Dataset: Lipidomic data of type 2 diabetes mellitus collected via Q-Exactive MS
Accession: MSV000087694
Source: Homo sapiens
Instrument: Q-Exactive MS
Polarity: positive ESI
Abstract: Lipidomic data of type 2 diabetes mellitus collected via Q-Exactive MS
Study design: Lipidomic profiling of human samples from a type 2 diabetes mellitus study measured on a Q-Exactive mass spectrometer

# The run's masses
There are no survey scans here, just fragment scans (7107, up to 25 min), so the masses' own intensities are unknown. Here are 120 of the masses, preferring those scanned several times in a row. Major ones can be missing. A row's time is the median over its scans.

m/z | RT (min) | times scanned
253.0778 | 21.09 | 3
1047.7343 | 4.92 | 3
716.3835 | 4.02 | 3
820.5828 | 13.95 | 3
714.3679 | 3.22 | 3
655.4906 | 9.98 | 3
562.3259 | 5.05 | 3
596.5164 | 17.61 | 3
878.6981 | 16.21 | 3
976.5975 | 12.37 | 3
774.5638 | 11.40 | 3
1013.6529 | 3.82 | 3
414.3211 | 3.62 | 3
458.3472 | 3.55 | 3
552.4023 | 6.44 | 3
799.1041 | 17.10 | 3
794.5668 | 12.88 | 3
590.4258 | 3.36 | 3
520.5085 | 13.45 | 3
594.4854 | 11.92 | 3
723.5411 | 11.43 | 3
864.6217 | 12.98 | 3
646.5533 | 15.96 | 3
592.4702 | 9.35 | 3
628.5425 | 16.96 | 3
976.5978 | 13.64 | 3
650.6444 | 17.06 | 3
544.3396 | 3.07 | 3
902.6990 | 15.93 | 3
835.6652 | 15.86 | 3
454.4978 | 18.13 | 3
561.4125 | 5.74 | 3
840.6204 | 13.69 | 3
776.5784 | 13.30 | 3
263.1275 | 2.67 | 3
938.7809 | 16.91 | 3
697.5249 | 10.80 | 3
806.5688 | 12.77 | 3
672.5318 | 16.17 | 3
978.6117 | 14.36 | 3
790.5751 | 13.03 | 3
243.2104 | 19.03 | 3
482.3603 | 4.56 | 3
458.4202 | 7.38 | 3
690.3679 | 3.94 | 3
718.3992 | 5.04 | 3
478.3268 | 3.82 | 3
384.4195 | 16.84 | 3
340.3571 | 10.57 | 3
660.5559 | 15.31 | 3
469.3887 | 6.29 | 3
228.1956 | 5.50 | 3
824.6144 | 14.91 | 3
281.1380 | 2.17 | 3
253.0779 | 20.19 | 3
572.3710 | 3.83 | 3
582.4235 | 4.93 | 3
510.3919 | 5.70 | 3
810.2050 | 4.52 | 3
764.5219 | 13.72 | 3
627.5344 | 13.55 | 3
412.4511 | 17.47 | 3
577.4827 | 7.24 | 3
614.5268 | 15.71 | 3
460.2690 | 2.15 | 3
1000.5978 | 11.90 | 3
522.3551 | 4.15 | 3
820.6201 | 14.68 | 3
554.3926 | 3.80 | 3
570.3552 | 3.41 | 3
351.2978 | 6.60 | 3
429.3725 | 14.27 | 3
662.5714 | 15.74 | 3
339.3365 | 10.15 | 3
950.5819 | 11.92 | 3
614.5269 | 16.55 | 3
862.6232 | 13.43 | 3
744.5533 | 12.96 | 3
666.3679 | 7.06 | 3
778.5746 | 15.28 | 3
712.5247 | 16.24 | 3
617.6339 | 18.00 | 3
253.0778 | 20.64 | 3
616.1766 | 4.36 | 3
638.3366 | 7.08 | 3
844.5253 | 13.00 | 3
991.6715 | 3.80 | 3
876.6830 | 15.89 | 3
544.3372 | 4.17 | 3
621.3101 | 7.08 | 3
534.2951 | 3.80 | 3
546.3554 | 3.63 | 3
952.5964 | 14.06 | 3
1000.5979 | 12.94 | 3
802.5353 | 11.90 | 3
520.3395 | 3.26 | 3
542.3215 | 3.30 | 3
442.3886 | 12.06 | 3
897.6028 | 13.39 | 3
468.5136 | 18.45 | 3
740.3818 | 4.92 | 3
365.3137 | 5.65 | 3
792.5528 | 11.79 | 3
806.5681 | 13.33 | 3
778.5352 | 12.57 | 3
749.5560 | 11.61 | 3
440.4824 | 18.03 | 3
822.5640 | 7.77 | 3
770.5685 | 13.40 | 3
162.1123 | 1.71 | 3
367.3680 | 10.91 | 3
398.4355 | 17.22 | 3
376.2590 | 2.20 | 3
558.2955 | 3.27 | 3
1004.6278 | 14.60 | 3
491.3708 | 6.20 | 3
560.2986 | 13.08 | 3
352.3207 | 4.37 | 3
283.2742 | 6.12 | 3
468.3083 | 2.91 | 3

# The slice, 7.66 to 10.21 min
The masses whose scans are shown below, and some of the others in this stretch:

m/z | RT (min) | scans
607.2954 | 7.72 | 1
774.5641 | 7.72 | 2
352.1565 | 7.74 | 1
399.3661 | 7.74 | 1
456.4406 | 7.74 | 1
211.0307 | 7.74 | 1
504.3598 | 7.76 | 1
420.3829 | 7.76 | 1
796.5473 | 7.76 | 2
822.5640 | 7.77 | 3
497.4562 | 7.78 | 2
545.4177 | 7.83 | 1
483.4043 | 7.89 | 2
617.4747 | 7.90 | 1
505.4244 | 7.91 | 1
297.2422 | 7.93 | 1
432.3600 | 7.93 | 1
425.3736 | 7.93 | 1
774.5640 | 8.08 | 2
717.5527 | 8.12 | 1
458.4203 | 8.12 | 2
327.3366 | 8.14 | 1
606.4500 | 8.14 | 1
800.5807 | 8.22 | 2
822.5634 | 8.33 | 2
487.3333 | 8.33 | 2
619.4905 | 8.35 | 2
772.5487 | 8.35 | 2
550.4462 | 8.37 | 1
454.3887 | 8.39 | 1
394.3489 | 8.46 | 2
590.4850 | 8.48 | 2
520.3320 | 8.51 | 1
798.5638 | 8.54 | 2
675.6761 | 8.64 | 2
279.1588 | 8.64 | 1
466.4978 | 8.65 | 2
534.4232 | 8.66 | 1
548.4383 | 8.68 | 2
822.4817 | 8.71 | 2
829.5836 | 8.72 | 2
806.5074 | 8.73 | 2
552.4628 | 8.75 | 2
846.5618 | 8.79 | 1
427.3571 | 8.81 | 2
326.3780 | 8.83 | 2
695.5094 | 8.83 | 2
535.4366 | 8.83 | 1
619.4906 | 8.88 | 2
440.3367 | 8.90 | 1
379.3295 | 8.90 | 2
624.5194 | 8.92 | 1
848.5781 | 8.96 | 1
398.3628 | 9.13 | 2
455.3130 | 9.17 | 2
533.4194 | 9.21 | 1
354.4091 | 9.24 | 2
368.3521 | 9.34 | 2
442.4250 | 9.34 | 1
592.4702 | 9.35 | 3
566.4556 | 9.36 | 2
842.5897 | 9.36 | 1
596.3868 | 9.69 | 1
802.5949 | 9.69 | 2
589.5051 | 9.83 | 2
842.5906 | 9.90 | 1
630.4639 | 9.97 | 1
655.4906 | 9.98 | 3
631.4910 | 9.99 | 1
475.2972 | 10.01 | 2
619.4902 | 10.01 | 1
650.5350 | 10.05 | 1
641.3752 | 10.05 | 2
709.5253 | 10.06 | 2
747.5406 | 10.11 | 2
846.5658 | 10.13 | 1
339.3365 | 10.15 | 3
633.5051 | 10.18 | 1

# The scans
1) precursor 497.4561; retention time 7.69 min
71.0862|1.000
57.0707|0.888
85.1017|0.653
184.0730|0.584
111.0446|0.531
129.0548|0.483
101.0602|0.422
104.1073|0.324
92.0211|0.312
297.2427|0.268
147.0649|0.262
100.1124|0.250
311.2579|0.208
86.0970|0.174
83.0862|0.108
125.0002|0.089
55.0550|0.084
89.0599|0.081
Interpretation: Small ions: 129.0548 C6H9O3+, 111.0446 C6H7O2+, 104.1073 C5H14NO+, 101.0602 C5H9O2+, 100.1124 C6H14N+, 89.0599 C4H9O2+, 86.0970 C5H12N+, 85.1017 C6H13+, 83.0862 C6H11+, 71.0862 C5H11+. Often a marker: 104.1073 (choline); isomers are possible.

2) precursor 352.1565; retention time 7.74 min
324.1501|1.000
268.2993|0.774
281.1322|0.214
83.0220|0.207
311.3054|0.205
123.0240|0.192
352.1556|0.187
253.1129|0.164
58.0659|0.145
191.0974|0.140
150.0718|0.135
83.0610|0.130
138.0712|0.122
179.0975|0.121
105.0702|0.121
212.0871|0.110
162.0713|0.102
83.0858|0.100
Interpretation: Small ions: 105.0702 C8H9+, 83.0858 C6H11+, 83.0610 C4H7N2+.

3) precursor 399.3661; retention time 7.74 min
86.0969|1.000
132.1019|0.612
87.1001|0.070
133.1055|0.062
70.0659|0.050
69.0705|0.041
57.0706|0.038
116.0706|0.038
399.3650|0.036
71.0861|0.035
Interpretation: Ion formula probably C24H48NO3+. What was isolated is the M+1 isotope of that ion.

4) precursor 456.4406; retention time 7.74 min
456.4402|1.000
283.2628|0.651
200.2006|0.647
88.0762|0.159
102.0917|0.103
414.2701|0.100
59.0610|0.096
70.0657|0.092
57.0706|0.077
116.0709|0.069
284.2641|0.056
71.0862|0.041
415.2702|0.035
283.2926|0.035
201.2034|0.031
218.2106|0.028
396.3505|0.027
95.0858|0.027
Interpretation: Ion formula probably C28H58NO3+.
Assigned peaks: 57.0706 C4H9+; 71.0862 C5H11+; 95.0858 C7H11+; 200.2006 C12H26NO+; 456.4402 C28H58NO3+ (precursor)

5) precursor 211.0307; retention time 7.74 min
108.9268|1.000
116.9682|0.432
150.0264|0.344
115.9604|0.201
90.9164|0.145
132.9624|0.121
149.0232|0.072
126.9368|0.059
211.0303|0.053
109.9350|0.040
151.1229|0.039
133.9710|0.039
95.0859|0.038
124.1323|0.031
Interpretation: Likely inorganic or metal-containing ion.

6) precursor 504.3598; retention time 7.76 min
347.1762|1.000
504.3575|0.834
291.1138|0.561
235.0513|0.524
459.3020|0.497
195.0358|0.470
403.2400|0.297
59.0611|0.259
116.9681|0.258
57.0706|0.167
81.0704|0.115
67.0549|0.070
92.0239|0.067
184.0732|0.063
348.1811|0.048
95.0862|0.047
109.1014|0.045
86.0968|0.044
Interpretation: Small ions: 81.0704 C6H9+, 67.0549 C5H7+, 57.0706 C4H9+.

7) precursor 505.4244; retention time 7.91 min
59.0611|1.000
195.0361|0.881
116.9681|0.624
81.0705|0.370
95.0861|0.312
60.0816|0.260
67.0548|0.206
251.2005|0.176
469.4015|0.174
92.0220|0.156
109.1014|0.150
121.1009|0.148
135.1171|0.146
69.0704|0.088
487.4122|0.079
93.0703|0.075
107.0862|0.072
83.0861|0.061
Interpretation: Small ions: 135.1171 C10H15+, 109.1014 C8H13+, 107.0862 C8H11+, 95.0861 C7H11+, 93.0703 C7H9+, 83.0861 C6H11+, 81.0705 C6H9+, 69.0704 C5H9+, 67.0548 C5H7+.

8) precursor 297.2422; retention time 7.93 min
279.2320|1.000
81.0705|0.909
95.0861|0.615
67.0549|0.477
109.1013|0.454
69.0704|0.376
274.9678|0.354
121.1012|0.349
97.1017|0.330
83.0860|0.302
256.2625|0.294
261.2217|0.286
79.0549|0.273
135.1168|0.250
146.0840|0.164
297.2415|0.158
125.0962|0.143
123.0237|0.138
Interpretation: Composition C18H33O3+; not identified further.
Assigned peaks: 67.0549 C5H7+; 69.0704 C5H9+; 79.0549 C6H7+; 81.0705 C6H9+; 83.0860 C6H11+; 95.0861 C7H11+; 97.1017 C7H13+; 109.1013 C8H13+; 121.1012 C9H13+; 125.0962 C8H13O+; 135.1168 C10H15+; 261.2217 C18H29O+ (loss of 2 H2O); 279.2320 C18H31O2+ (loss of H2O); 297.2415 C18H33O3+ (precursor)

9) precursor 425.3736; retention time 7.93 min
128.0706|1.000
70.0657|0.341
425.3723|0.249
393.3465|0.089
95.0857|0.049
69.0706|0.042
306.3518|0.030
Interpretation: Ion C25H49N2O3+, likely [M+H]+ of C25H48N2O3; structure open. Likely class: Carboxylic acids and derivatives.
Structure candidates for C25H48N2O3 [M+H]+, most likely first: CCCCCCCCCCCCCCCCCCNC(=O)C1CCCN1C(=O)OC (in silico), p=0.16; something else, p=0.84
Assigned peaks: 69.0706 C5H9+; 70.0657 C4H8N+; 95.0857 C7H11+; 128.0706 C6H10NO2+; 425.3723 C25H49N2O3+ (precursor)

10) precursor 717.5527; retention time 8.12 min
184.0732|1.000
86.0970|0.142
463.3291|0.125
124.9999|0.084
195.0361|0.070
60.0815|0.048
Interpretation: Ion formula probably C39H78N2O7P+.
Assigned peaks: 60.0815 C3H10N+; 86.0970 C5H12N+; 124.9999 C2H6O4P+; 184.0732 C5H15NO4P+

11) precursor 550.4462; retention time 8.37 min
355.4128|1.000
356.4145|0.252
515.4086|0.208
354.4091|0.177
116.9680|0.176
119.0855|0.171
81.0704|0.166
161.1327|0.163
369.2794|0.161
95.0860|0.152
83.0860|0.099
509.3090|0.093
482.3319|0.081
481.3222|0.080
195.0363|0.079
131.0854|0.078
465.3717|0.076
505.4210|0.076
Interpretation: Small ions: 161.1327 C12H17+, 131.0854 C10H11+, 119.0855 C9H11+, 95.0860 C7H11+, 83.0860 C6H11+, 81.0704 C6H9+.

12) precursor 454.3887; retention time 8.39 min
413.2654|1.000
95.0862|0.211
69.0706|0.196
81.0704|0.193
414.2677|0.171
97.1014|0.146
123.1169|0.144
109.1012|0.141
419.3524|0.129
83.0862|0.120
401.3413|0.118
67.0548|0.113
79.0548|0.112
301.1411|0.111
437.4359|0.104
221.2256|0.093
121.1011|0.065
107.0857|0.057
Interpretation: Ion formula probably C27H52NO4+.
Assigned peaks: 67.0548 C5H7+; 69.0706 C5H9+; 79.0548 C6H7+; 81.0704 C6H9+; 83.0862 C6H11+; 95.0862 C7H11+; 97.1014 C7H13+; 107.0857 C8H11+; 109.1012 C8H13+; 121.1011 C9H13+; 123.1169 C9H15+; 401.3413 C27H45O2+ (loss of 2 H2O + NH3); 419.3524 C27H47O3+ (loss of H2O + NH3)

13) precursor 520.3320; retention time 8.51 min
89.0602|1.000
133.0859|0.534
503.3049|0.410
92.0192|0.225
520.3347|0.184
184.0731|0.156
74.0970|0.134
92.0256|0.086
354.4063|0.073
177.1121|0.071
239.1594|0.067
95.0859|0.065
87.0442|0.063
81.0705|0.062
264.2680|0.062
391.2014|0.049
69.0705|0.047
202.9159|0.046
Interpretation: [M+NH4]+ of C22H46O12; a weak lead is undecaethylene glycol, OCCOCCOCCOCCOCCOCCOCCOCCOCCOCCOCCO or something close to it. Likely class: Organooxygen compounds.
Structure candidates for C22H46O12 [M+NH4]+, most likely first: undecaethylene glycol, OCCOCCOCCOCCOCCOCCOCCOCCOCCOCCOCCO, p=0.36; something else, p=0.64
Assigned peaks: 69.0705 C5H9+; 81.0705 C6H9+; 87.0442 C4H7O2+; 89.0602 C4H9O2+; 95.0859 C7H11+; 133.0859 C6H13O3+; 177.1121 C8H17O4+; 520.3347 C22H50NO12+ (precursor)

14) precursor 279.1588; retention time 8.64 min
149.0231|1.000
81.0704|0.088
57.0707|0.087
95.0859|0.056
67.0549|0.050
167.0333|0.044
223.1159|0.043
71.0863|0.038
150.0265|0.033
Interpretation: [M+H]+ of C16H22O4; a weak lead is Dibutyl phthalate, CCCCOC(=O)c1ccccc1C(=O)OCCCC or something close to it. Likely class: Benzene and substituted derivatives.
Assigned peaks: 57.0707 C4H9+; 67.0549 C5H7+; 81.0704 C6H9+; 95.0859 C7H11+; 149.0231 C8H5O3+

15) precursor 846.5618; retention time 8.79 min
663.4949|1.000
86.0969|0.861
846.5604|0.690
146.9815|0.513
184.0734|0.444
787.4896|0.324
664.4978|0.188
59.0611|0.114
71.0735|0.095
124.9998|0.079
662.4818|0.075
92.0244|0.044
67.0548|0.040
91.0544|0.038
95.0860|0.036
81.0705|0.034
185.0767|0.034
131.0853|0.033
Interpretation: A weak lead: PC 38:5;O, C46H82NO9P, [M+Na]+.
Assigned peaks: 86.0969 C5H12N+; 146.9815 C2H5NaO4P+; 663.4949 C34H73NaO8P+; 787.4896 C43H73NaO9P+ (loss of C3H9N); 846.5604 C46H82NNaO9P+ (precursor)

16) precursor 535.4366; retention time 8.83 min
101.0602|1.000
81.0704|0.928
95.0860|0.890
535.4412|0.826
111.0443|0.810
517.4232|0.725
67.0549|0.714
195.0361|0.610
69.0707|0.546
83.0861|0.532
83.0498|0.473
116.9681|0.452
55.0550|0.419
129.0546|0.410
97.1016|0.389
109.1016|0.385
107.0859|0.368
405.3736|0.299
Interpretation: Ranked ion formulas (unconfirmed): C33H59O5+, score 0.84. If C33H59O5+: assigned product ions: 405.3736 C27H49O2+, 129.0546 C6H9O3+, 111.0443 C6H7O2+, 109.1016 C8H13+, 107.0859 C8H11+, 101.0602 C5H9O2+, 97.1016 C7H13+, 95.0860 C7H11+, 83.0861 C6H11+, 83.0498 C5H7O+, 81.0704 C6H9+, 69.0707 C5H9+, 67.0549 C5H7+, 55.0550 C4H7+.

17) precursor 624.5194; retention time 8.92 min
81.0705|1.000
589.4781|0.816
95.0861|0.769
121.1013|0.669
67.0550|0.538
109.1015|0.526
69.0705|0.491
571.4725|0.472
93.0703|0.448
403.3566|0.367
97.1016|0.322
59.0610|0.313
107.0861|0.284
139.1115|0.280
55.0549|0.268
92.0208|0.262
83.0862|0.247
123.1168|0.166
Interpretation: Ion C37H70NO6+, likely [M+NH4]+ of C37H66O6; structure open.
Structure candidates for C37H66O6 [M+NH4]+, most likely first: Membranacin, CCCCCCCCCCC(O)C1CCC(C2CCC(C(O)CCCCCCCCCCCCC3=CC(C)OC3=O)O2)O1, p=0.05; muricin I, CCCCCC=CCCC(O)C(O)CCCCC(O)C1CCC(CCCCCCCCCCCCC2=CC(C)OC2=O)O1, p=0.04; something else, p=0.91
Assigned peaks: 55.0549 C4H7+; 67.0550 C5H7+; 69.0705 C5H9+; 81.0705 C6H9+; 83.0862 C6H11+; 93.0703 C7H9+; 95.0861 C7H11+; 97.1016 C7H13+; 107.0861 C8H11+; 109.1015 C8H13+; 121.1013 C9H13+; 123.1168 C9H15+; 139.1115 C9H15O+; 571.4725 C37H63O4+ (loss of 2 H2O + NH3)

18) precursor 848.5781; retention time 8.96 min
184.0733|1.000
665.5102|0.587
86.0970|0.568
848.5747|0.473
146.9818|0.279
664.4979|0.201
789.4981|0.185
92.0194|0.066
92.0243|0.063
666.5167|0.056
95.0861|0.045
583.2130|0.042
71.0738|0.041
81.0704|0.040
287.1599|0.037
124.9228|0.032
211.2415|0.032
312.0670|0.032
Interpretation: Ion formula probably C46H84NNaO9P+. Likely class: Glycerophospholipids.
Assigned peaks: 81.0704 C6H9+; 86.0970 C5H12N+; 95.0861 C7H11+; 146.9818 C2H5NaO4P+; 848.5747 C46H84NNaO9P+ (precursor)

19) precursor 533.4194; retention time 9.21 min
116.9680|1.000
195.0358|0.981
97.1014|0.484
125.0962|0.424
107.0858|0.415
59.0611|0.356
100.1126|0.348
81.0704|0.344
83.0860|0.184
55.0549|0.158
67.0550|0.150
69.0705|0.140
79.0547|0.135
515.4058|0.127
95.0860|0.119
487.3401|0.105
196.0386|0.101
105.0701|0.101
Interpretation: Small ions: 125.0962 C8H13O+, 107.0858 C8H11+, 105.0701 C8H9+, 100.1126 C6H14N+, 97.1014 C7H13+, 95.0860 C7H11+, 83.0860 C6H11+, 81.0704 C6H9+, 79.0547 C6H7+, 69.0705 C5H9+.

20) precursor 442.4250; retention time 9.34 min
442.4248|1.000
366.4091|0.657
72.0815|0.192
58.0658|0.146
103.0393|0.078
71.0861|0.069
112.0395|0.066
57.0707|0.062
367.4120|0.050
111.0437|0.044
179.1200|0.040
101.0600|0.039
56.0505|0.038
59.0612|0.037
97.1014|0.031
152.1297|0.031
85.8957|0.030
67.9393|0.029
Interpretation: Composition C27H56NO3+; not identified further.

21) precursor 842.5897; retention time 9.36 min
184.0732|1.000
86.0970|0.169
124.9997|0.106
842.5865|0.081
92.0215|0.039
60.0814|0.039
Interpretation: A weak lead: PC 38:4;O2, C46H84NO10P, [M+H]+.
Assigned peaks: 86.0970 C5H12N+; 124.9997 C2H6O4P+; 184.0732 C5H15NO4P+; 842.5865 C46H85NO10P+ (precursor)

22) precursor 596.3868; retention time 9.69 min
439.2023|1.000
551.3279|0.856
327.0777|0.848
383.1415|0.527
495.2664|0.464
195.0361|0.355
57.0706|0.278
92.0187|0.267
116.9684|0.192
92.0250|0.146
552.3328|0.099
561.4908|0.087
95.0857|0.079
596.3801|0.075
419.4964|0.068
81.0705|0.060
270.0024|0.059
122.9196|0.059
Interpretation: Small ions: 95.0857 C7H11+, 92.0250 C4H2N3+, 81.0705 C6H9+.

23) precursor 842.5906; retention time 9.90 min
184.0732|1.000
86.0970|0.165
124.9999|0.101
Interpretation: A weak lead: PC 38:4;O2, C46H84NO10P, [M+H]+.
Assigned peaks: 86.0970 C5H12N+; 124.9999 C2H6O4P+; 184.0732 C5H15NO4P+

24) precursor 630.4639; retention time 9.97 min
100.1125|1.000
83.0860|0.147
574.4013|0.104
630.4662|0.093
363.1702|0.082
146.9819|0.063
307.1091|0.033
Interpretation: Small ions: 100.1125 C6H14N+, 83.0860 C6H11+.

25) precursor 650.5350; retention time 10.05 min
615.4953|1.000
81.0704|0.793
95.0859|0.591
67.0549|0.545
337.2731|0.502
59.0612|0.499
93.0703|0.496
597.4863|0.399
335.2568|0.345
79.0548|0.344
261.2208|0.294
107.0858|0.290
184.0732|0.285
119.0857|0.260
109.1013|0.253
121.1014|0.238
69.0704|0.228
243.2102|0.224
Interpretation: Composition C39H72NO6+; not identified further. Likely class: Glycerolipids.
Assigned peaks: 67.0549 C5H7+; 69.0704 C5H9+; 79.0548 C6H7+; 81.0704 C6H9+; 93.0703 C7H9+; 95.0859 C7H11+; 107.0858 C8H11+; 109.1013 C8H13+; 119.0857 C9H11+; 121.1014 C9H13+

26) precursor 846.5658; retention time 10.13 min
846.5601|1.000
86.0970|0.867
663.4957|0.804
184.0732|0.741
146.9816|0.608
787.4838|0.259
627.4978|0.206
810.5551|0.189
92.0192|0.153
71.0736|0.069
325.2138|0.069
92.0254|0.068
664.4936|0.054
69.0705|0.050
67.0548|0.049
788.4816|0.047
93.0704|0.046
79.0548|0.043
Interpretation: Small ions: 93.0704 C7H9+, 86.0970 C5H12N+, 69.0705 C5H9+, 67.0548 C5H7+.

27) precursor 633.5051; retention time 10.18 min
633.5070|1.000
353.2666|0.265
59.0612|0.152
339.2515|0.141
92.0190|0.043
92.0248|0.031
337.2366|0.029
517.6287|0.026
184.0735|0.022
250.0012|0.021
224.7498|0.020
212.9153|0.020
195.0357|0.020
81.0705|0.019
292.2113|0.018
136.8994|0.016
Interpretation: Small ions: 92.0248 C4H2N3+, 81.0705 C6H9+.

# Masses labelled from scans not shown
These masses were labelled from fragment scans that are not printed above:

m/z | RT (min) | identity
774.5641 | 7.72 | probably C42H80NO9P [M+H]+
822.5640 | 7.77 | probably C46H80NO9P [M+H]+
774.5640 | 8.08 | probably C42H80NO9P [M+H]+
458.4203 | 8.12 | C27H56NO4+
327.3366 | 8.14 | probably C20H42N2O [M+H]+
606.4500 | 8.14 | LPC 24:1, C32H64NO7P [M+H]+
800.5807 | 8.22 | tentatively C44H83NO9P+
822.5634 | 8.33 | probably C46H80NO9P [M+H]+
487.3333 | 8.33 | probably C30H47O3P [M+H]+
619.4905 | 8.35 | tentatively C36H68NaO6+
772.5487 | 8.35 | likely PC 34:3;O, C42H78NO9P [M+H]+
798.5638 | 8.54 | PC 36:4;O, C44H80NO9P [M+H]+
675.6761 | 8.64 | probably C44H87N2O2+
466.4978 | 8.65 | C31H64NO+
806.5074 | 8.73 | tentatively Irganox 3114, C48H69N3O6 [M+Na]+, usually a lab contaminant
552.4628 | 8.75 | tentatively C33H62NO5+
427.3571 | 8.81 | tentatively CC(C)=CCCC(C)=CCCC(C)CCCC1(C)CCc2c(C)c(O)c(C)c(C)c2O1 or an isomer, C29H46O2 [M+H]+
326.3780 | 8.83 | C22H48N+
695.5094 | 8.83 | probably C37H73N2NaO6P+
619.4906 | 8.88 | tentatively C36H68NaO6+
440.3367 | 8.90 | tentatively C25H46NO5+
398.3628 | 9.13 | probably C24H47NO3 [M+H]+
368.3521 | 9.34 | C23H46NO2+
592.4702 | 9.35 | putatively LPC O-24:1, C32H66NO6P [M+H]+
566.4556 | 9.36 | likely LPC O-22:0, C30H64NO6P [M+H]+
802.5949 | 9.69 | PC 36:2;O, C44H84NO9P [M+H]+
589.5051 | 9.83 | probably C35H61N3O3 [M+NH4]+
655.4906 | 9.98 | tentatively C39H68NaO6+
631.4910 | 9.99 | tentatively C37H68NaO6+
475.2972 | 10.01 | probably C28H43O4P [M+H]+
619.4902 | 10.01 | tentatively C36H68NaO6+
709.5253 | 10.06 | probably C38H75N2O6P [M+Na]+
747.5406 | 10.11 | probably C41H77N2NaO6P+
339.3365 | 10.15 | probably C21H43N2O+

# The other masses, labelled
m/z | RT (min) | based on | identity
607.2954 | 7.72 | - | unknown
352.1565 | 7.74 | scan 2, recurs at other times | unknown (perhaps background, or a peak's tail)
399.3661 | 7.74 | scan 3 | perhaps an isotope peak of C24H48NO3+
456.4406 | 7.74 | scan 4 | tentatively C28H58NO3+
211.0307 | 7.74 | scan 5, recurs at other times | probably an inorganic or metal-containing ion (perhaps background, or a peak's tail)
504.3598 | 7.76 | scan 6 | unknown
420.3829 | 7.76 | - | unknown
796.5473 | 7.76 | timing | probably [M+Na]+ of the molecule that gives 774.5641 (C42H80NO9P)
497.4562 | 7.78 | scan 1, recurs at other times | unknown (perhaps background, or a peak's tail)
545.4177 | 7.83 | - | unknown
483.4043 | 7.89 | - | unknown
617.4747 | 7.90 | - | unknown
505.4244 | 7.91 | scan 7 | unknown
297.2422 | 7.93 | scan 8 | C18H33O3+
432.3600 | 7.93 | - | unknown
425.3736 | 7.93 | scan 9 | probably C25H48N2O3 [M+H]+
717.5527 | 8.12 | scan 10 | tentatively C39H78N2O7P+
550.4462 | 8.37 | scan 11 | unknown
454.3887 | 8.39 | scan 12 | tentatively C27H52NO4+
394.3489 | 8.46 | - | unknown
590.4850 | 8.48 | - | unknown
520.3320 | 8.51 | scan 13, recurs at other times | tentatively undecaethylene glycol or an isomer, C22H46O12 [M+NH4]+, usually a lab contaminant (perhaps background, or a peak's tail)
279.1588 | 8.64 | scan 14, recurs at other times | tentatively Dibutyl phthalate or an isomer, C16H22O4 [M+H]+, usually a lab contaminant (perhaps background, or a peak's tail)
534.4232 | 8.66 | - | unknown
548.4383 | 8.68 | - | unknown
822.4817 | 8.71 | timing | probably [M+K]+ of the molecule that gives 806.5074 (tentatively Irganox 3114), usually a lab contaminant
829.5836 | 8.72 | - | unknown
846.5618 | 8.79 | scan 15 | tentatively PC 38:5;O, C46H82NO9P [M+Na]+
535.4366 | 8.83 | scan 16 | unknown
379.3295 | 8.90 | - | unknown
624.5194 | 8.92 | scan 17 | probably C37H66O6 [M+NH4]+
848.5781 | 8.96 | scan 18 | tentatively C46H84NNaO9P+
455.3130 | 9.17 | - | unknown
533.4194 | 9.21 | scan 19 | unknown
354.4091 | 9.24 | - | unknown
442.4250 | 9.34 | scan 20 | probably C27H56NO3+
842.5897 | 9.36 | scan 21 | tentatively PC 38:4;O2, C46H84NO10P [M+H]+
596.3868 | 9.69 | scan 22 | unknown
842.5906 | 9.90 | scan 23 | tentatively PC 38:4;O2, C46H84NO10P [M+H]+
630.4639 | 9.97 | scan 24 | unknown
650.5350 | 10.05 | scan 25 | C39H72NO6+
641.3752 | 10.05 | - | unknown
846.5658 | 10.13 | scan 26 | unknown
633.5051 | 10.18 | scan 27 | unknown

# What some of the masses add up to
- At 7.72 min, 2 masses probably come from one molecule, C42H80NO9P: 774.5641 [M+H]+ and 796.5473 [M+Na]+.
- At 8.73 min, 2 masses probably come from one molecule, tentatively Irganox 3114 (C48H69N3O6), usually a lab contaminant: 806.5074 [M+Na]+ and 822.4817 [M+K]+.